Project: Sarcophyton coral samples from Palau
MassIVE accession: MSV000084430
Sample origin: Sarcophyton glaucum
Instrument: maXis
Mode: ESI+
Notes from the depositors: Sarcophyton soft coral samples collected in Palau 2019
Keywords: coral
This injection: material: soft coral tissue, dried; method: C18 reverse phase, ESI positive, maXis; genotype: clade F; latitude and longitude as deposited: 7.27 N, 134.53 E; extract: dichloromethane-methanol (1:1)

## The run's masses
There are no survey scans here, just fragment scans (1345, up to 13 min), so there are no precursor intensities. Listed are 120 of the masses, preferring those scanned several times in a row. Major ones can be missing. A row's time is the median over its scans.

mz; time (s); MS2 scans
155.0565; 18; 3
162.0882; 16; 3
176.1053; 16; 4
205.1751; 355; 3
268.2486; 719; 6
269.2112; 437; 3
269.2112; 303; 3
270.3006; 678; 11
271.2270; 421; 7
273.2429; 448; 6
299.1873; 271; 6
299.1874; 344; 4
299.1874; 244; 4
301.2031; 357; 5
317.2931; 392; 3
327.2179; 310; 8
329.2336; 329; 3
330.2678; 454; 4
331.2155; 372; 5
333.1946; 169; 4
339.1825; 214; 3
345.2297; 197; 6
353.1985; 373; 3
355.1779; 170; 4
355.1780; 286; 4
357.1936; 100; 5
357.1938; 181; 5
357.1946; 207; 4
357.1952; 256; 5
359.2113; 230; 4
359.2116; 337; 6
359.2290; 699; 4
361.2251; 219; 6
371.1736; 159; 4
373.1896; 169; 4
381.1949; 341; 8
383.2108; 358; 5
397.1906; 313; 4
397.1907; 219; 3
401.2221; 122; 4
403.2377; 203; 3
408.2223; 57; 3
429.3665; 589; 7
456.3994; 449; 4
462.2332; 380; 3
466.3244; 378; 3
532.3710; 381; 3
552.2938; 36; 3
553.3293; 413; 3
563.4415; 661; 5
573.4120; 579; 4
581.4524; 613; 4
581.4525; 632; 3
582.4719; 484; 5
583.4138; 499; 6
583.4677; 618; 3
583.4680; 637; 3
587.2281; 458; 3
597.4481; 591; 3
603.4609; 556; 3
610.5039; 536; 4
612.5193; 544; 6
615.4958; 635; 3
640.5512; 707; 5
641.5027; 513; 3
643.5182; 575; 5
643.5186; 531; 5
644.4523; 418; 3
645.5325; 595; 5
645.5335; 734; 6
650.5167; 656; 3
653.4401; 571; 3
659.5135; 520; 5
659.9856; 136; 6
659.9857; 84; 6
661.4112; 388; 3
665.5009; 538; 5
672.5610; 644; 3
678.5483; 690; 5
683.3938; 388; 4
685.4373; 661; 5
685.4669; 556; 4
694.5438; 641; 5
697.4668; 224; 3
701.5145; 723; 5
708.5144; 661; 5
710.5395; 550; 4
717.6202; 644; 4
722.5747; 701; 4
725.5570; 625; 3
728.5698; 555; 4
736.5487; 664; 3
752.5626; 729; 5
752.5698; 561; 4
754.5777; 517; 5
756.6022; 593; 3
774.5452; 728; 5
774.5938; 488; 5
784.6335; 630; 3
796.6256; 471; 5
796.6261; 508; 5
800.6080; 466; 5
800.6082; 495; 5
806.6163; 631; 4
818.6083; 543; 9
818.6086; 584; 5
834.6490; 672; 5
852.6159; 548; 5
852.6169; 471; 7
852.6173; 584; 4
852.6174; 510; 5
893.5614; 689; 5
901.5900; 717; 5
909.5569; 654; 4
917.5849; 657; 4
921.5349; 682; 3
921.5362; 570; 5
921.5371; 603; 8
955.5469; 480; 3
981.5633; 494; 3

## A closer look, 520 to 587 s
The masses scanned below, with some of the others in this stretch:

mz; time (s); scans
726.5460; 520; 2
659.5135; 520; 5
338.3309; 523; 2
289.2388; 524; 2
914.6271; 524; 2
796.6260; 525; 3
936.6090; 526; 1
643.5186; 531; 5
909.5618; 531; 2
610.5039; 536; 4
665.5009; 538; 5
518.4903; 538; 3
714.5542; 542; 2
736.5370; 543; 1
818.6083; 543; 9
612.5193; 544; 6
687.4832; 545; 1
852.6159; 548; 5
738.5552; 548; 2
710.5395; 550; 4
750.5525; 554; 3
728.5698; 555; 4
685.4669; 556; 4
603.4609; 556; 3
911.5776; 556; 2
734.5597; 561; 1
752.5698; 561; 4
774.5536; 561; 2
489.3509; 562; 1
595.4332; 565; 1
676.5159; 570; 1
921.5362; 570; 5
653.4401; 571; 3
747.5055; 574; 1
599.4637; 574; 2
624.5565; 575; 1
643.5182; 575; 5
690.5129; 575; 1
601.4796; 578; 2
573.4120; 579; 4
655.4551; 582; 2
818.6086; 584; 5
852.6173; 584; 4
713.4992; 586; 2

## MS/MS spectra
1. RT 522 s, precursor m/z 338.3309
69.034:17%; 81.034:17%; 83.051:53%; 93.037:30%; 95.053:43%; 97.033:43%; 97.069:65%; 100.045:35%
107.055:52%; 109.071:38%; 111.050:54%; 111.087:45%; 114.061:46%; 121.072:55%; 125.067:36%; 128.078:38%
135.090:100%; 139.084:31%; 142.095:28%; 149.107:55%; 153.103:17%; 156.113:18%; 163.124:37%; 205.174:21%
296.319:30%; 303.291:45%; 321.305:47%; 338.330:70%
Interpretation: Precursor loses NH3 to 321.305, C2H2O to 296.319. Low-mass fragments fit 69.034 C4H5O+.

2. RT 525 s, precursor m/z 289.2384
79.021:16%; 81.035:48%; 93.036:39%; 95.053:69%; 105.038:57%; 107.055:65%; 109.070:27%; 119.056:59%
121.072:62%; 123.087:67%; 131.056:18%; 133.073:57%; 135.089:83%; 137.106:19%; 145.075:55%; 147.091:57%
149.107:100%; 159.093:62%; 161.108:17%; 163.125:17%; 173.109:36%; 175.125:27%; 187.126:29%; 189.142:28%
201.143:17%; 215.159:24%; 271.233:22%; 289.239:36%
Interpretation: Unknown.

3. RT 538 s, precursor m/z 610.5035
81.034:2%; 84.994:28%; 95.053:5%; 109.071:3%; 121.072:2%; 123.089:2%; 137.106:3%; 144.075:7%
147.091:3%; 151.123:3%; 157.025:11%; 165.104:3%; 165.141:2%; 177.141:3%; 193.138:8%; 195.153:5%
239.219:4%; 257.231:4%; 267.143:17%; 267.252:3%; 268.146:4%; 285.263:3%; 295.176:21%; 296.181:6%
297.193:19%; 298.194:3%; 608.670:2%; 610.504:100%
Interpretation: Low-mass fragments fit 151.123 C9H15N2+.

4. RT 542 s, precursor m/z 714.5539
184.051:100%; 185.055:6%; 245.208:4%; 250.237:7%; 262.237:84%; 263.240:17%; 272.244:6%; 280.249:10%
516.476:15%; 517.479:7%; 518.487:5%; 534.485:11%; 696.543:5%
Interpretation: Probably HexCer 34:2;O3, C40H75NO9, as [M+H]+.
Annotated peaks: 696.543: C40H74NO8+ (loss of H2O); 262.237: C14H32NO3+; 184.051: C12H8O2+•

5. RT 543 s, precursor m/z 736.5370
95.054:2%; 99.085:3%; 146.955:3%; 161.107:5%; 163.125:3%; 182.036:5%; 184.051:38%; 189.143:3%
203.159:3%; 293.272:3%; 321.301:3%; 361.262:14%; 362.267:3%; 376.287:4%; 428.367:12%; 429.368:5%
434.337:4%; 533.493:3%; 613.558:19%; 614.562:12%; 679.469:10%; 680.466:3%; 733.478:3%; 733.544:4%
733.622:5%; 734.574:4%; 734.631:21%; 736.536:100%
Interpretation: Comes out with scan 4, and the two masses fit one molecule, C40H75NO9, as [M+H]+ there and [M+Na]+ here. That would make the ion C40H75NNaO9+.

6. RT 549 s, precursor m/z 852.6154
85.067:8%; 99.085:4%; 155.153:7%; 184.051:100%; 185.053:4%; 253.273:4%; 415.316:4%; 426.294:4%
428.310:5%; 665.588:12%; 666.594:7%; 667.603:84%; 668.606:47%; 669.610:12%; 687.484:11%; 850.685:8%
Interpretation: Best ion formula, uncertain: C48H87NO9P+.
Annotated peaks: 667.603: C45H79O3+ (loss of C3H8NO6P); 666.594: C41H81NO3P+ (loss of C7H6O6); 665.588: C45H77O3+ (loss of C3H10NO6P)

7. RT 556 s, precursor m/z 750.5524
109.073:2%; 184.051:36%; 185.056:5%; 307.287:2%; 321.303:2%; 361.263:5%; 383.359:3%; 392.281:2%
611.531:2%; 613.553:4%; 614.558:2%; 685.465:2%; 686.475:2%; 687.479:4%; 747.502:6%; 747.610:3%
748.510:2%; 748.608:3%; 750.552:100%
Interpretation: Probably HexCer 35:2;O3, C41H77NO9, as [M+Na]+. This ion alone may not settle the call.
Annotated peaks: 750.552: precursor; 613.553: C39H74NaO3+ (loss of C2H3NO6); 184.051: C12H8O2+•

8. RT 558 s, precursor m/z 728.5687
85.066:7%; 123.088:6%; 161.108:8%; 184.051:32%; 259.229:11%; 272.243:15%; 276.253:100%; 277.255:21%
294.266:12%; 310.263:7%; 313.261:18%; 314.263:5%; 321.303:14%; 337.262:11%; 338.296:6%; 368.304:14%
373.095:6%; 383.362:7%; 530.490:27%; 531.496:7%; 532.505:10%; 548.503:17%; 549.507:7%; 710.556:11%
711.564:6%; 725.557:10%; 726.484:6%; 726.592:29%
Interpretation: Elutes with scan 7, and the two masses fit one molecule, C41H77NO9, as [M+Na]+ there and [M+H]+ here. Probably HexCer 35:2;O3, C41H77NO9, as [M+H]+.
Annotated peaks: 710.556: C41H76NO8+ (loss of H2O); 548.503: C35H66NO3+ (loss of C6H12O6); 337.262: C20H35NO3+•; 276.253: C15H34NO3+; 259.229: C18H29N+•; 184.051: C12H8O2+•

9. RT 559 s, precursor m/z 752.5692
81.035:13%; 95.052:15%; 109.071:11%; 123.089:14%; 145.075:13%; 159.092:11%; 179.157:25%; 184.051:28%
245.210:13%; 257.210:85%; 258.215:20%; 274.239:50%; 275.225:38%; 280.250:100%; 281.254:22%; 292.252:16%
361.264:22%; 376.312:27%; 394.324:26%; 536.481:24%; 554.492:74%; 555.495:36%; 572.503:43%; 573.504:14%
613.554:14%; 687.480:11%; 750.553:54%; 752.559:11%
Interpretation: Precursor loses C6H12O6 to 572.503.

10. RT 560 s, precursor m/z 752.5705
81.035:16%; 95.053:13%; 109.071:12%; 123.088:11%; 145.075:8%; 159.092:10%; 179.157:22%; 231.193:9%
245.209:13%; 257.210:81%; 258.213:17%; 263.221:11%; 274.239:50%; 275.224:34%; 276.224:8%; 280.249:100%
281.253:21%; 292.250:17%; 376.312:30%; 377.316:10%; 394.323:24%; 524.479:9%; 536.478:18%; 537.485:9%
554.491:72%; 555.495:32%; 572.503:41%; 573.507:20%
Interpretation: Unknown.

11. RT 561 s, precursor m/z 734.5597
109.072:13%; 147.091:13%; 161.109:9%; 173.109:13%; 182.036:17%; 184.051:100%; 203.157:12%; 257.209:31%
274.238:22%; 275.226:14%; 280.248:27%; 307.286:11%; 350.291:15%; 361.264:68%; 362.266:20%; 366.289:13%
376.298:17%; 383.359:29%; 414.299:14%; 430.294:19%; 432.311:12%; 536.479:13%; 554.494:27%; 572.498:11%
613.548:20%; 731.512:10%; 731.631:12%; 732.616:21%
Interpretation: Precursor loses C6H12O6 to 554.494.

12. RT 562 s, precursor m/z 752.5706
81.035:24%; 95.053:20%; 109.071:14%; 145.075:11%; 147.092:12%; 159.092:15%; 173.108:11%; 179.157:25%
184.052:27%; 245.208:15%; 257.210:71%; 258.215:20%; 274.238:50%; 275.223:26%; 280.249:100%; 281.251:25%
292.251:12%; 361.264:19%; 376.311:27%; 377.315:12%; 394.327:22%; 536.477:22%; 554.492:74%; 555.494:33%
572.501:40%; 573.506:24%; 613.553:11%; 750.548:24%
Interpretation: Low-mass fragments fit 173.108 C11H13N2+.

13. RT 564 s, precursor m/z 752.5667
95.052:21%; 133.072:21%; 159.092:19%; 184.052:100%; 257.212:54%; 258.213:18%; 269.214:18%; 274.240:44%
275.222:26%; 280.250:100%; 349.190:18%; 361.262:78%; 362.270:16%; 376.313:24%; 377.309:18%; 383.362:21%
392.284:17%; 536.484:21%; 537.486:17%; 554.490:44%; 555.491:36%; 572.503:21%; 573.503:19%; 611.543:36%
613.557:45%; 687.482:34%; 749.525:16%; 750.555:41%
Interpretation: Best ion formula, uncertain: C43H78NO9+.

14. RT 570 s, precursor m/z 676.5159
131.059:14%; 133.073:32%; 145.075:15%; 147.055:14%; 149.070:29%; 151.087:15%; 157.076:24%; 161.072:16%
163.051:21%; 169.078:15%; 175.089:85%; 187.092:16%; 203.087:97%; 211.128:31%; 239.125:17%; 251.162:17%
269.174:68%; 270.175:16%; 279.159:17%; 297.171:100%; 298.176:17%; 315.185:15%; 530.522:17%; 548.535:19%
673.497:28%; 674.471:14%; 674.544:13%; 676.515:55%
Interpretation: Low-mass fragments fit 157.076 C10H9N2+, 151.087 C8H11N2O+.

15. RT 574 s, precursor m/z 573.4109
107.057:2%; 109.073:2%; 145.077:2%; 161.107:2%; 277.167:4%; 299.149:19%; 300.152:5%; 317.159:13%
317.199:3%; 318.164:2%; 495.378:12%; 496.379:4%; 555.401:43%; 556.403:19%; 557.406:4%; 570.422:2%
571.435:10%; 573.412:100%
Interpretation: Precursor loses H2O to 555.401. Low-mass fragments fit 161.107 C10H13N2+.

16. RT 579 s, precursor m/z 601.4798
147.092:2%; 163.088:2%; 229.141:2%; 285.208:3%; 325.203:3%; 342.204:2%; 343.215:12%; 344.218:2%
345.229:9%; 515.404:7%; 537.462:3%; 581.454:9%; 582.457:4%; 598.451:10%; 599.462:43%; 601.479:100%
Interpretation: Ranked ion formulas (unconfirmed): C33H65N2O7+ 0.15.

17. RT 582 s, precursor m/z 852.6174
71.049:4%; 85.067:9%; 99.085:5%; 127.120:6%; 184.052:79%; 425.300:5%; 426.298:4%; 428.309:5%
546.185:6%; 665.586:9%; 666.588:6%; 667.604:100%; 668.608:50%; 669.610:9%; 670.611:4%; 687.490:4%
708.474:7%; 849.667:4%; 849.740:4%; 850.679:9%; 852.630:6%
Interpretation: Best ion formula, uncertain: C48H87NO9P+.
Annotated peaks: 668.608: C45H80O3+•; 667.604: C45H79O3+ (loss of C3H8NO6P); 426.298: C20H45NO6P+; 71.049: C4H7O+

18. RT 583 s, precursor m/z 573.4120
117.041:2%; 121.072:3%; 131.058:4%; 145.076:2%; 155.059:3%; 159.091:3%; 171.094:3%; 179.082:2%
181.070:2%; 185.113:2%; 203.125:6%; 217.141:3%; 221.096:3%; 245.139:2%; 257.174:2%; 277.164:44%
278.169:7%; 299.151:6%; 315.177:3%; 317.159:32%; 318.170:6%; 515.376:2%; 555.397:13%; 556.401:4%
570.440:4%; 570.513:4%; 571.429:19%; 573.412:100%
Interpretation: Low-mass fragments fit 145.076 C9H9N2+.

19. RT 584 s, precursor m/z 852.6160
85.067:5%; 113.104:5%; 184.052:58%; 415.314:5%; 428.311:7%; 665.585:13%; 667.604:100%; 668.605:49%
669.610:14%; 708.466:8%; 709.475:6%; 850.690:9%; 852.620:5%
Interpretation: Best ion formula, uncertain: C48H87NO9P+.
Annotated peaks: 852.620: precursor; 667.604: C45H79O3+ (loss of C3H8NO6P)

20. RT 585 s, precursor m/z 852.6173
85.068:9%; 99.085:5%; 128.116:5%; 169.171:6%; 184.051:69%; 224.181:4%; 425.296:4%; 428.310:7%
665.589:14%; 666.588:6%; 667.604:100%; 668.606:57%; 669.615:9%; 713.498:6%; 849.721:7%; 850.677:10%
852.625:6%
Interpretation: Best ion formula, uncertain: C48H87NO9P+.
Annotated peaks: 669.615: C45H81O3+ (loss of C3H6NO6P); 667.604: C45H79O3+ (loss of C3H8NO6P); 665.589: C45H77O3+ (loss of C3H10NO6P)

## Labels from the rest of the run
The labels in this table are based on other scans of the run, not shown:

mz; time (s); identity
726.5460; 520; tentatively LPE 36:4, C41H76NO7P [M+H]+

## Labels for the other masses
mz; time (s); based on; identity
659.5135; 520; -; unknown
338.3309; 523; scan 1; unknown
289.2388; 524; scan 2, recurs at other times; unknown (perhaps background, or a peak's tail)
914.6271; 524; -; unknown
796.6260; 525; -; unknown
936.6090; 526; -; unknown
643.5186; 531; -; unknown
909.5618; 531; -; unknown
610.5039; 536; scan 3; unknown
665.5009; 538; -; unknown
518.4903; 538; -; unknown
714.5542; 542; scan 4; likely HexCer 34:2;O3, C40H75NO9 [M+H]+
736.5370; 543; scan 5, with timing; probably [M+Na]+ of the molecule that gives 714.5542 (likely HexCer 34:2;O3)
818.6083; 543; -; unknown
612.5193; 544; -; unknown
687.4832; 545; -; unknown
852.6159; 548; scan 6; tentatively C48H87NO9P+
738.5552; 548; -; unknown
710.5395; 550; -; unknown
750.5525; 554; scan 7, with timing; probably [M+Na]+ of the molecule that gives 728.5698 (likely HexCer 35:2;O3)
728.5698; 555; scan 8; likely HexCer 35:2;O3, C41H77NO9 [M+H]+
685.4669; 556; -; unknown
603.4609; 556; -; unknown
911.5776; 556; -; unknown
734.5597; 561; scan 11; unknown
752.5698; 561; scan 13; tentatively C43H78NO9+
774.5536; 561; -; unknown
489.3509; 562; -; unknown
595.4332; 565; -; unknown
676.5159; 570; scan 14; unknown
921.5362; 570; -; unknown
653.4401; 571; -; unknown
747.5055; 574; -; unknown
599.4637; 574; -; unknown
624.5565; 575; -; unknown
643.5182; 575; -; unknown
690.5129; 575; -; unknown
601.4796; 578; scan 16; unknown
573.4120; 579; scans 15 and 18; unknown
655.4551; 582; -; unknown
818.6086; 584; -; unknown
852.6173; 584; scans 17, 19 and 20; tentatively C48H87NO9P+
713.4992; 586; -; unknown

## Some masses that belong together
- At 542 s, 2 masses probably come from one molecule, likely HexCer 34:2;O3 (C40H75NO9): 714.5542 [M+H]+ and 736.5370 [M+Na]+.
- At 555 s, 2 masses probably come from one molecule, likely HexCer 35:2;O3 (C41H77NO9): 728.5698 [M+H]+ and 750.5525 [M+Na]+.